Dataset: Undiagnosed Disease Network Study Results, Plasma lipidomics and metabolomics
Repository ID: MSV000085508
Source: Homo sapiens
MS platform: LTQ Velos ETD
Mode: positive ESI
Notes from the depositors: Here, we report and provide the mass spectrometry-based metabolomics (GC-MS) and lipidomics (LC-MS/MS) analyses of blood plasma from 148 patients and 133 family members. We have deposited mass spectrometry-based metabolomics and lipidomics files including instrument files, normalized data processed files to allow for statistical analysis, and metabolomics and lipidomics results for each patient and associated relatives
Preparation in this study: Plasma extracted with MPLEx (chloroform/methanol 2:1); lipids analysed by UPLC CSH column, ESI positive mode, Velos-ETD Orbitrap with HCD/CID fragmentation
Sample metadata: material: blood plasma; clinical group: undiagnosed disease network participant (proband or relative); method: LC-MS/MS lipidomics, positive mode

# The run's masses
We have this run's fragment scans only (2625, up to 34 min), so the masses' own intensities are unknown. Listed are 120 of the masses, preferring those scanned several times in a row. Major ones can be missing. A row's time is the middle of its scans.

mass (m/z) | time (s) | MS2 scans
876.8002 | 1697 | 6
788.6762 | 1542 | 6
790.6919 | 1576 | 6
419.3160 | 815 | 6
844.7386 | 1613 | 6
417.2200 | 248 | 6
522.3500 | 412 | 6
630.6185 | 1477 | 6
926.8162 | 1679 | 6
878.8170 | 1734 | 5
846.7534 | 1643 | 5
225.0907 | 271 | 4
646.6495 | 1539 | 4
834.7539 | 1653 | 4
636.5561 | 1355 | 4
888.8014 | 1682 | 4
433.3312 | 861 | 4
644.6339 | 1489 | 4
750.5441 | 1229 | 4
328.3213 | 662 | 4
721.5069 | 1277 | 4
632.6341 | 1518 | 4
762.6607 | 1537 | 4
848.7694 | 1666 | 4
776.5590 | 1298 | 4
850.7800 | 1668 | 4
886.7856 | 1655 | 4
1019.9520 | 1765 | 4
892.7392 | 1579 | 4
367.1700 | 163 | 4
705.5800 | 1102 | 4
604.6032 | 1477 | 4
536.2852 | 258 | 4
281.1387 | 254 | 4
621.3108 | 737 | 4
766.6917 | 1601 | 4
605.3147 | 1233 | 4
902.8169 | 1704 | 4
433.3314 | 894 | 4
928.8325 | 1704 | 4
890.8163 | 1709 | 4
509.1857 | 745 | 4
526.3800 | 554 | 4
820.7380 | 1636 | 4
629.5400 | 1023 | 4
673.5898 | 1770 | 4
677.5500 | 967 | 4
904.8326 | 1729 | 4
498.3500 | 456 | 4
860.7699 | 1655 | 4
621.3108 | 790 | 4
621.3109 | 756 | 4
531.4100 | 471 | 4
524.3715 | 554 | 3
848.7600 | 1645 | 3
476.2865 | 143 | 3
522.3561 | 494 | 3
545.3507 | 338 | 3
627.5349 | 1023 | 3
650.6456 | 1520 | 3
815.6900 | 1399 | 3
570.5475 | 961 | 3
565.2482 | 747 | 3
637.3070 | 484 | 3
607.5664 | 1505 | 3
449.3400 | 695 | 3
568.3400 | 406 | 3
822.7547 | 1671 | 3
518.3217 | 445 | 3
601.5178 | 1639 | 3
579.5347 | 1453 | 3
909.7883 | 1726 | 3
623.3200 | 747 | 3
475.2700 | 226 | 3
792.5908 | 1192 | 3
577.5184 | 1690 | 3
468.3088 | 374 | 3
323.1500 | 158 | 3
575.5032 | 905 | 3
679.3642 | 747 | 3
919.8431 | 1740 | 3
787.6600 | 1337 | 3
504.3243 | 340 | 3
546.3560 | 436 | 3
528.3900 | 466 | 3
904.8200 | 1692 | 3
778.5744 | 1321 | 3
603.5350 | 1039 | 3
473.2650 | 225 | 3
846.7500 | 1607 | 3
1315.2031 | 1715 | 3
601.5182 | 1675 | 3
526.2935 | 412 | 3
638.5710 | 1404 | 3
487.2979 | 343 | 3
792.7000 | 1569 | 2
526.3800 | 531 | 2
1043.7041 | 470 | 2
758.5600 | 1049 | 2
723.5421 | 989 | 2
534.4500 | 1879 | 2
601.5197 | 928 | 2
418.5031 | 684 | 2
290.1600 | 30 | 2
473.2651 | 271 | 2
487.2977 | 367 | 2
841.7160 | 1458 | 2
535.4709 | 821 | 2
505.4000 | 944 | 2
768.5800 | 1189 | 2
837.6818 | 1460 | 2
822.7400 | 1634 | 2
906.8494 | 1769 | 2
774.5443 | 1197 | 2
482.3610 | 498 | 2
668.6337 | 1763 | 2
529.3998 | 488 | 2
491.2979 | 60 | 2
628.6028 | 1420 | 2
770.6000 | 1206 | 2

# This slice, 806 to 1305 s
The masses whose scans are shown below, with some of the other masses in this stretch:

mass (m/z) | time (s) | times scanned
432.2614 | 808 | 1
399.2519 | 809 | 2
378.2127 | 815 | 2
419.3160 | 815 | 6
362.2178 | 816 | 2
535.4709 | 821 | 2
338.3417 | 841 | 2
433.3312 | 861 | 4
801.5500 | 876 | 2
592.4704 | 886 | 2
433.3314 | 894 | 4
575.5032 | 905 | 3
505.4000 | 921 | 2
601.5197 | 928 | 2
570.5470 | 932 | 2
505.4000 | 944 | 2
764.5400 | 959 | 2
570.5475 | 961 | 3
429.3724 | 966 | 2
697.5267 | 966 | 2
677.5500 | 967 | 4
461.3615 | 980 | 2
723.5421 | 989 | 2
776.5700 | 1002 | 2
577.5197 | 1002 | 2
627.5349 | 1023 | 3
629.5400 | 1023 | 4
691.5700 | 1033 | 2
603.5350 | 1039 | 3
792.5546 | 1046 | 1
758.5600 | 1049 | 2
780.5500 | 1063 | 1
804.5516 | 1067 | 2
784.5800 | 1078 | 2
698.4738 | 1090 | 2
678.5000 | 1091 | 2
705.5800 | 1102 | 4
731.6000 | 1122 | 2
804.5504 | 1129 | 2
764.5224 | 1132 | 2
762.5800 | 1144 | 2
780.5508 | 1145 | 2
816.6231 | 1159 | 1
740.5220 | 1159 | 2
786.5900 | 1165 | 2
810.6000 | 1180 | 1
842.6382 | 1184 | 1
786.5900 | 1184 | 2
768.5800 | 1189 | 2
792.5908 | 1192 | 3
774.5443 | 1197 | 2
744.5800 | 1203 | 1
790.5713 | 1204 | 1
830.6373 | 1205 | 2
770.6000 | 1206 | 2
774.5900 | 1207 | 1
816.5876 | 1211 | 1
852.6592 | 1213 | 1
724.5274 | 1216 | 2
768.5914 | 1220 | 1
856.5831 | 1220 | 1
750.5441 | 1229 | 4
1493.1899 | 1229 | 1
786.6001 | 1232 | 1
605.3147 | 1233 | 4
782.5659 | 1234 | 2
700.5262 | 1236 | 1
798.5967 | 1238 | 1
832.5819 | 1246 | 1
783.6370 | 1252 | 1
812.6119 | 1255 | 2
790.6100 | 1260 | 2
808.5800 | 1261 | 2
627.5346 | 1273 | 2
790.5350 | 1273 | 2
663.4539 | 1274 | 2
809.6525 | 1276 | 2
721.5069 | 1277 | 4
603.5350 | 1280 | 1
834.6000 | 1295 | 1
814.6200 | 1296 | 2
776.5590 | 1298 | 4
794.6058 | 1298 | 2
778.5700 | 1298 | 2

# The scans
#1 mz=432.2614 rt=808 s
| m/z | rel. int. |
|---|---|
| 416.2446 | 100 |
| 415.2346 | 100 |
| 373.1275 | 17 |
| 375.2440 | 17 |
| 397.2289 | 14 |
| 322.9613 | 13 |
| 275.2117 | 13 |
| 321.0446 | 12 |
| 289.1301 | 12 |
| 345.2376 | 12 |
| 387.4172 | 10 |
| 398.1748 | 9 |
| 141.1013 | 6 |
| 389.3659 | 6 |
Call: Candidate ion formulas, none certain: C25H35N3NaO2+ 0.32. Losses from the precursor: NH3 to 415.2346.

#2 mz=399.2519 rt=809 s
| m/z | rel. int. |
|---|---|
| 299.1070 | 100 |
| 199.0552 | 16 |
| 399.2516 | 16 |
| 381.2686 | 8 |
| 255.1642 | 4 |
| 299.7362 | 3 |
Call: The ion is C18H40O7P+. This scan alone may not settle the call. Some main peaks are unassigned, so the spectrum may be mixed.

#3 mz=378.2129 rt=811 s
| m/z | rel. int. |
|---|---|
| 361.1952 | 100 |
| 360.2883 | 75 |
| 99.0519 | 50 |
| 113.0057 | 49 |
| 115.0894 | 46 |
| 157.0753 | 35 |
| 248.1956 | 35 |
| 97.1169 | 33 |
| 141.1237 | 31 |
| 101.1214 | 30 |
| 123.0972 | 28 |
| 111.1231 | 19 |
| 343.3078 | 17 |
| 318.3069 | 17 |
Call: Best ion formula, uncertain: C17H32NO8+. This scan alone may not settle the call.

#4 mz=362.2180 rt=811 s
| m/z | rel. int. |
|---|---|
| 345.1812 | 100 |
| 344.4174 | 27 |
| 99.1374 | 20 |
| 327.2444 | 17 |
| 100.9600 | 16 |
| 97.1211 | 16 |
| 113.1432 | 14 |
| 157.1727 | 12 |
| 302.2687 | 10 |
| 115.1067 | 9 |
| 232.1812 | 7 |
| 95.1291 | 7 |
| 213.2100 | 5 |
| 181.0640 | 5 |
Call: Best ion formula, uncertain: C17H32NO7+. This scan alone may not settle the call.

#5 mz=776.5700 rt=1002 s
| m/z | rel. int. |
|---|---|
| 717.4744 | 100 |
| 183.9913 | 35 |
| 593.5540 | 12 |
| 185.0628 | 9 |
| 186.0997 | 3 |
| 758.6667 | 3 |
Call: Best ion formula, uncertain: C42H81NO9P+. What was isolated is the M+2 isotope of that ion.

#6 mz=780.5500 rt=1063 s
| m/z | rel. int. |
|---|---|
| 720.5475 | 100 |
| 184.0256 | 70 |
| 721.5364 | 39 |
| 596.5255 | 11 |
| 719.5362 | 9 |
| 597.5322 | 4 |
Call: Tentatively the lipid PC 36:5 (C44H78NO8P, [M+H]+).
Peak assignments:
  596.5255 = C36H70NO5+ (loss of C8H9O3P)
  719.5362 = C43H76O6P+ (loss of CH3NO2)
  720.5475 = C43H77O6P+•

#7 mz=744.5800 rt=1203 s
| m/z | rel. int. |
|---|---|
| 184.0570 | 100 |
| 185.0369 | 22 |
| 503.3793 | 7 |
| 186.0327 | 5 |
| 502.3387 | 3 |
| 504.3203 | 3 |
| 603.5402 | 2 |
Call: Best ion formula, uncertain: C42H81NO7P+. What was isolated is the M+2 isotope of that ion.

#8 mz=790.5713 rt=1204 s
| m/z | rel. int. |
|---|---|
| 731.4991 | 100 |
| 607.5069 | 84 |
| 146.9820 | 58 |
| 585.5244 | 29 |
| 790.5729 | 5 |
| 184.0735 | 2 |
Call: C44H82NNaO7P+; most likely C44H82NO7P as [M+Na]+. No structure assigned. Class: Glycerophospholipids.
Peak assignments:
  146.9820 = C2H5NaO4P+
  731.4991 = C41H73NaO7P+ (loss of C3H9N)
  790.5729 = C44H82NNaO7P+ precursor

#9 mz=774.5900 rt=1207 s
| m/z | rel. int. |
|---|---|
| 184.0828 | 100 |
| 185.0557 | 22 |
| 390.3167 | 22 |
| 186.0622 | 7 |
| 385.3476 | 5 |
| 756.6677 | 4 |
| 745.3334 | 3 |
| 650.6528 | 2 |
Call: Best ion formula, uncertain: C46H80NO8+. This scan alone may not settle the call.

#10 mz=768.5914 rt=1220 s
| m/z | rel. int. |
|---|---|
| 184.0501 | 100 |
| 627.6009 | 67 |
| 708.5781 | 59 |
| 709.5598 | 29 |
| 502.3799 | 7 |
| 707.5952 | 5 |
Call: Best ion formula, uncertain: C44H83NO7P+. This scan alone may not settle the call.

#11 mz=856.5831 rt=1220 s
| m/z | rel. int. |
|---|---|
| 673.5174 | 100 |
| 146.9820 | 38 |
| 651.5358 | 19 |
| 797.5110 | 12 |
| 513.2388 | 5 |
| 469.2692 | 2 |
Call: Tentatively the lipid PC 40:6 (C48H84NO8P, [M+Na]+).
Peak assignments:
  146.9820 = C2H5NaO4P+
  513.2388 = C27H39NaO6P+
  651.5358 = C43H71O4+
  797.5110 = C45H75NaO8P+ (loss of C3H9N)

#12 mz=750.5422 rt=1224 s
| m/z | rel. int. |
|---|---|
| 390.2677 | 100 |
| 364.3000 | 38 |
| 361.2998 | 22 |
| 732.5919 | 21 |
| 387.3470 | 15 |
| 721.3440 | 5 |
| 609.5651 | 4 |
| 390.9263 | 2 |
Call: C43H77NO7P+; most likely C43H78NO8P as [M+H-H2O]+. No structure assigned. Class: Glycerophospholipids.
Peak assignments:
  364.3000 = C26H38N+
  387.3470 = C23H47O4+

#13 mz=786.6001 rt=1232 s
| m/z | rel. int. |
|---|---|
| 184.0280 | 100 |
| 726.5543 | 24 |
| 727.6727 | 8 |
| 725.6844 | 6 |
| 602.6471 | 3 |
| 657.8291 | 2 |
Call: Best ion formula, uncertain: C44H85NO8P+. Class: Glycerophospholipids.
Peak assignments:
  184.0280 = C8H9O3P+•
  726.5543 = C42H79O7P+•

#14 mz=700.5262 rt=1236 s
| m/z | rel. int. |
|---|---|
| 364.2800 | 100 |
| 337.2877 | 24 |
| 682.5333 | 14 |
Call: Best ion formula, uncertain: C39H75NO7P+. This scan alone may not settle the call.

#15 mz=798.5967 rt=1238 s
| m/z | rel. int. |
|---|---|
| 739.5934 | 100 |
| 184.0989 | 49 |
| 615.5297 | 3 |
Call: Best ion formula, uncertain: C45H85NO8P+. This scan alone may not settle the call.

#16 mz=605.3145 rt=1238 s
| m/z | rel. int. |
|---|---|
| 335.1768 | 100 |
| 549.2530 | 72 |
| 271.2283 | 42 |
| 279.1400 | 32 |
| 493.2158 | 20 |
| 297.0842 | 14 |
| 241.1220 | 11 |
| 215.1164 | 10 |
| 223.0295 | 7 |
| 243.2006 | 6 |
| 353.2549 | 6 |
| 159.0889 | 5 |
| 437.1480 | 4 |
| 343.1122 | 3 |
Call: Likely Bis (2,4-di-tert-butylphenyl) pentaerythritol diphosphite, CC(C)(C)c1ccc(OP2OCC3(CO2)COP(Oc2ccc(C(C)(C)C)cc2C(C)(C)C)OC3)c(C(C)(C)C)c1 (C33H50O6P2, [M+H]+). Class: Benzene and substituted derivatives. This scan alone may not settle the call.
Peak assignments:
  223.0295 = C7H13O4P2+
  241.1220 = C16H17O2+
  335.1768 = C19H28O3P+
  549.2530 = C29H43O6P2+ (loss of C4H8)
Possible structures for C33H50O6P2 [M+H]+ (probability):
  73% Bis (2,4-di-tert-butylphenyl) pentaerythritol diphosphite, CC(C)(C)c1ccc(OP2OCC3(CO2)COP(Oc2ccc(C(C)(C)C)cc2C(C)(C)C)OC3)c(C(C)(C)C)c1
  27% not listed

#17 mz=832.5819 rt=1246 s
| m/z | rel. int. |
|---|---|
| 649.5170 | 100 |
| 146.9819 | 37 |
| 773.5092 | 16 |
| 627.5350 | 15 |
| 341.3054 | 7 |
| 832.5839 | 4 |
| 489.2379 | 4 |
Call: Tentatively the lipid PC 38:4 (C46H84NO8P, [M+Na]+).
Peak assignments:
  146.9819 = C2H5NaO4P+
  341.3054 = C21H41O3+
  489.2379 = C25H39NaO6P+
  773.5092 = C43H75NaO8P+ (loss of C3H9N)
  832.5839 = C46H84NNaO8P+ precursor

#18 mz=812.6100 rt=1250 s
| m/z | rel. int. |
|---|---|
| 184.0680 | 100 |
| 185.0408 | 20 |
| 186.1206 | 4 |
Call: Best ion formula, uncertain: C46H85NO8P+. What was isolated is the M+2 isotope of that ion.

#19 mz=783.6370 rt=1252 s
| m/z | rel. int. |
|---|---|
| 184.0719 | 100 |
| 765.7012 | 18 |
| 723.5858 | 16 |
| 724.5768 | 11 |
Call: [M+H]+ of SM 40:3;O2, C45H87N2O6P (rule-based lipid annotation).
Peak assignments:
  724.5768 = C43H81O6P+•

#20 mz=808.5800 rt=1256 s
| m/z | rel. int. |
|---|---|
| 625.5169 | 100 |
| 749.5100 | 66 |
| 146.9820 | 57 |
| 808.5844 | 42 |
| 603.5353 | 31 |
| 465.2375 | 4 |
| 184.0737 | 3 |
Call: Best ion formula, uncertain: C44H84NNaO8P+. Class: Glycerophospholipids.
Peak assignments:
  146.9820 = C2H5NaO4P+
  603.5353 = C39H71O4+
  749.5100 = C41H75NaO8P+ (loss of C3H9N)
  808.5844 = C44H84NNaO8P+ precursor

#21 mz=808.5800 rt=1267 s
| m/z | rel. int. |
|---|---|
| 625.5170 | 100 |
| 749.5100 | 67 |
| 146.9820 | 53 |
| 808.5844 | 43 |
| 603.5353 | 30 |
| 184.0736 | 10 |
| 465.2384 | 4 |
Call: Best ion formula, uncertain: C44H84NNaO8P+. Class: Glycerophospholipids.
Peak assignments:
  146.9820 = C2H5NaO4P+
  749.5100 = C41H75NaO8P+ (loss of C3H9N)
  808.5844 = C44H84NNaO8P+ precursor

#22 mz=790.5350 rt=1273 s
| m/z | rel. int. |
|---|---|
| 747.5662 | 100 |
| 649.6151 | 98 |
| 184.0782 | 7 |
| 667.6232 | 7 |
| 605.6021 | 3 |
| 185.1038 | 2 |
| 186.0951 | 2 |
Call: Best ion formula, uncertain: C43H78NNaO8P+. This scan alone may not settle the call.

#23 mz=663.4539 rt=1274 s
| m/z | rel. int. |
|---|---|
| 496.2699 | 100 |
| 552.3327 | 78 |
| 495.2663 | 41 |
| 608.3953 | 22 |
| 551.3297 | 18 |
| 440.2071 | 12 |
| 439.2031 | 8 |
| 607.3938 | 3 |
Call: Likely Tris(2,4-di-tert-butylphenyl)phosphate, CC(C)(C)c1ccc(OP(=O)(Oc2ccc(C(C)(C)C)cc2C(C)(C)C)Oc2ccc(C(C)(C)C)cc2C(C)(C)C)c(C(C)(C)C)c1 (C42H63O4P, [M+H]+).

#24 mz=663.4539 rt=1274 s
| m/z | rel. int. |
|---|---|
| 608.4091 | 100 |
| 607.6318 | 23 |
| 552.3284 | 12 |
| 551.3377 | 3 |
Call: The ion is C42H64O4P+. This scan alone may not settle the call.

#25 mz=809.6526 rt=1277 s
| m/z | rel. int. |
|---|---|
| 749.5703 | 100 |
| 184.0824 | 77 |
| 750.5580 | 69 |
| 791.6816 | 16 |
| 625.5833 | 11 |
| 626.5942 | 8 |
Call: Best ion formula, uncertain: C47H90N2O6P+. This scan alone may not settle the call.

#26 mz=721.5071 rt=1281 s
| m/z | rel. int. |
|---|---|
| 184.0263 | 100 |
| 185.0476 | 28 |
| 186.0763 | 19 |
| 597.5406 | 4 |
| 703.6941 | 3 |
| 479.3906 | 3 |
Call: Best ion formula, uncertain: C38H73O12+. This scan alone may not settle the call. Some main peaks are unassigned, so the spectrum may be mixed.

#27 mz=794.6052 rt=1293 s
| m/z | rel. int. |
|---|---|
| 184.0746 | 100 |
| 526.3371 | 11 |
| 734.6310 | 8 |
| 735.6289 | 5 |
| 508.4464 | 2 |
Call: Level 3: PC O-38:5 | C46H84NO7P | [M+H]+. Only the total of carbons and double bonds is known.

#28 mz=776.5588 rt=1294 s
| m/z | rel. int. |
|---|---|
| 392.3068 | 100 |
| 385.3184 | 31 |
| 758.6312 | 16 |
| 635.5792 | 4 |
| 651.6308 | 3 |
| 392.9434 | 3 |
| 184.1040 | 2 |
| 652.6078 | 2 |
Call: Best ion formula, uncertain: C45H79NO7P+. This scan alone may not settle the call.

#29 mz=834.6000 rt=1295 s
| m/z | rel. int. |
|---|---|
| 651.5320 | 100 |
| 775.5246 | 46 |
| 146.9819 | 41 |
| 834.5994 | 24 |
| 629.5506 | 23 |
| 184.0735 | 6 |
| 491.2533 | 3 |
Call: Best ion formula, uncertain: C46H86NNaO8P+.
Peak assignments:
  146.9819 = C2H5NaO4P+
  775.5246 = C43H77NaO8P+ (loss of C3H9N)
  834.5994 = C46H86NNaO8P+ precursor

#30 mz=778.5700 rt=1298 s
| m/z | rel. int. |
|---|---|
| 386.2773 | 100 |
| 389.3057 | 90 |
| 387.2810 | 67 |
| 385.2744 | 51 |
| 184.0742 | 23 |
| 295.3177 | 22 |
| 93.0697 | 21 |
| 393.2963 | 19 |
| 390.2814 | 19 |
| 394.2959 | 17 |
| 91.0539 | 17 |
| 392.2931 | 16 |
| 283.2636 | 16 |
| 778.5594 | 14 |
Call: By mass alone: 93.0697 C7H9+, 91.0539 C7H7+. Often a marker: 91.0539 (benzyl or tropylium); isomers are possible.

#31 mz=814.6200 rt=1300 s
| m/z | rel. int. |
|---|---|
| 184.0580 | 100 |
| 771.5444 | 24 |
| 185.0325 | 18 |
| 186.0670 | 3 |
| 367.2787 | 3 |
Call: Best ion formula, uncertain: C46H87NO8P+. What was isolated is the M+2 isotope of that ion.

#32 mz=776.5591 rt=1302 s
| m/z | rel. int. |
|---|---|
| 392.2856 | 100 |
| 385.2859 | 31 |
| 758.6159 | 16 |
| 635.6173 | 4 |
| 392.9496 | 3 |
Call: Best ion formula, uncertain: C45H79NO7P+.
Peak assignments:
  385.2859 = C22H42O3P+

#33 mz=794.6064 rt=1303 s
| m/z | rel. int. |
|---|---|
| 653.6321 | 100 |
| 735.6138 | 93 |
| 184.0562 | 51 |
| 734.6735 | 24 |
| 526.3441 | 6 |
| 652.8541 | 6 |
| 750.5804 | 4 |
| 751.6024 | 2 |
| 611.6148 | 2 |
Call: Best ion formula, uncertain: C46H85NO7P+. This scan alone may not settle the call.

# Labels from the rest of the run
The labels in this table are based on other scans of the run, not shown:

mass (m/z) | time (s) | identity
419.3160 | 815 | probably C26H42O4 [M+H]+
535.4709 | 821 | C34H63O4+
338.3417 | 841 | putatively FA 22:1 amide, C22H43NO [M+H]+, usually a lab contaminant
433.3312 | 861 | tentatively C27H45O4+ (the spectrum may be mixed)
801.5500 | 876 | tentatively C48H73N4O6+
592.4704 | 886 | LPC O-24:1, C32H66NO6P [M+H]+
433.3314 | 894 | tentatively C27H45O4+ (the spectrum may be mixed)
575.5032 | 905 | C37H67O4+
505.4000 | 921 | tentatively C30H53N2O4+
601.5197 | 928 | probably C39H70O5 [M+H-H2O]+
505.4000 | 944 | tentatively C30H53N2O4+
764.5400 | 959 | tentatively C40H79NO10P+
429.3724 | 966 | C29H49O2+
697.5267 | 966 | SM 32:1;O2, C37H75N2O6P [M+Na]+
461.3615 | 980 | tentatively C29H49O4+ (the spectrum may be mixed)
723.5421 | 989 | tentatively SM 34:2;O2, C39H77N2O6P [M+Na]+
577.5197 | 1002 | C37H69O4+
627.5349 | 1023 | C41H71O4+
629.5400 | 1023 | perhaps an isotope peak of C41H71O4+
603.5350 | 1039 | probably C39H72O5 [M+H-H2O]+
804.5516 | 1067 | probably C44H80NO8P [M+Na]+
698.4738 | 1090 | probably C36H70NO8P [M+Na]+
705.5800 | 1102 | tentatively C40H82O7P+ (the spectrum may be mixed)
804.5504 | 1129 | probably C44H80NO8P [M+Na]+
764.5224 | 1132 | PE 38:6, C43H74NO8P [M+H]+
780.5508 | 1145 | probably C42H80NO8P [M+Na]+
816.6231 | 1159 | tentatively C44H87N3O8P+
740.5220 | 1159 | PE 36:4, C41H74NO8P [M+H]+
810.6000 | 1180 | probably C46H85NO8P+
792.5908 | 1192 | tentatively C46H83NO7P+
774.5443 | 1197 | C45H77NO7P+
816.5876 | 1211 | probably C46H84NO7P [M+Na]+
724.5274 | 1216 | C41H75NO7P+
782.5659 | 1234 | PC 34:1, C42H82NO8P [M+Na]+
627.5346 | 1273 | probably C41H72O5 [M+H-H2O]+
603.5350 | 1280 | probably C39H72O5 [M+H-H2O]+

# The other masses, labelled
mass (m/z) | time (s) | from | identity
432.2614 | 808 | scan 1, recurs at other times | unlabelled (perhaps background, or a peak's tail)
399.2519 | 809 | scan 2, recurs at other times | probably C18H40O7P+ (the spectrum may be mixed) (perhaps background, or a peak's tail)
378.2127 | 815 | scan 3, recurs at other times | tentatively C17H32NO8+ (perhaps background, or a peak's tail)
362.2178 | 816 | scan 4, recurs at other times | tentatively C17H32NO7+ (perhaps background, or a peak's tail)
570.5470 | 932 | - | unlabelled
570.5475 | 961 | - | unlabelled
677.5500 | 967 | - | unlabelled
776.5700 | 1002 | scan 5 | perhaps an isotope peak of C42H81NO9P+
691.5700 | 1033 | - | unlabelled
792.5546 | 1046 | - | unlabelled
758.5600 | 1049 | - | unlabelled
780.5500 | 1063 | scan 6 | tentatively PC 36:5, C44H78NO8P [M+H]+
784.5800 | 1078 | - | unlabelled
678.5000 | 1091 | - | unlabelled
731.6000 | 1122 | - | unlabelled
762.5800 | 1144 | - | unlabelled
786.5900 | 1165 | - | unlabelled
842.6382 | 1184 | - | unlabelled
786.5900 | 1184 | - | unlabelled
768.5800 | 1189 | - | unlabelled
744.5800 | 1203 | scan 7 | perhaps an isotope peak of C42H81NO7P+
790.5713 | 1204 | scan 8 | probably C44H82NO7P [M+Na]+
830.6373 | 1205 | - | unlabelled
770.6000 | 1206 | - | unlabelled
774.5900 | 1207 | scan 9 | tentatively C46H80NO8+
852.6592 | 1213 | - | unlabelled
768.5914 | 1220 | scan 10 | tentatively C44H83NO7P+
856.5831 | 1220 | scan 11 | tentatively PC 40:6, C48H84NO8P [M+Na]+
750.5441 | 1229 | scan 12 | probably C43H78NO8P [M+H-H2O]+
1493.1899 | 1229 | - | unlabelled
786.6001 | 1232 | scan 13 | tentatively C44H85NO8P+
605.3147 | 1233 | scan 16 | likely Bis (2,4-di-tert-butylphenyl) pentaerythritol diphosphite, C33H50O6P2 [M+H]+, usually a lab contaminant
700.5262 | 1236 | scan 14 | tentatively C39H75NO7P+
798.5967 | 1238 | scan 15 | tentatively C45H85NO8P+
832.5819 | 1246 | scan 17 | tentatively PC 38:4, C46H84NO8P [M+Na]+
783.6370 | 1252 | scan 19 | SM 40:3;O2, C45H87N2O6P [M+H]+
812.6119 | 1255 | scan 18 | perhaps an isotope peak of C46H85NO8P+
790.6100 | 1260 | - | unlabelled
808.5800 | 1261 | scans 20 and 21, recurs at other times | tentatively C44H84NNaO8P+ (perhaps background, or a peak's tail)
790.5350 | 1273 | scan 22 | tentatively C43H78NNaO8P+
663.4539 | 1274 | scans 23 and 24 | likely Tris(2,4-di-tert-butylphenyl)phosphate, C42H63O4P [M+H]+, usually a lab contaminant
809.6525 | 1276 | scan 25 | tentatively C47H90N2O6P+
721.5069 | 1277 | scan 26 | tentatively C38H73O12+ (the spectrum may be mixed)
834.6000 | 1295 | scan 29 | tentatively C46H86NNaO8P+
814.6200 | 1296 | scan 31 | perhaps an isotope peak of C46H87NO8P+
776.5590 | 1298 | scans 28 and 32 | tentatively C45H79NO7P+
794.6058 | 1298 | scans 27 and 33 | PC O-38:5, C46H84NO7P [M+H]+
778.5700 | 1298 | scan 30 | unlabelled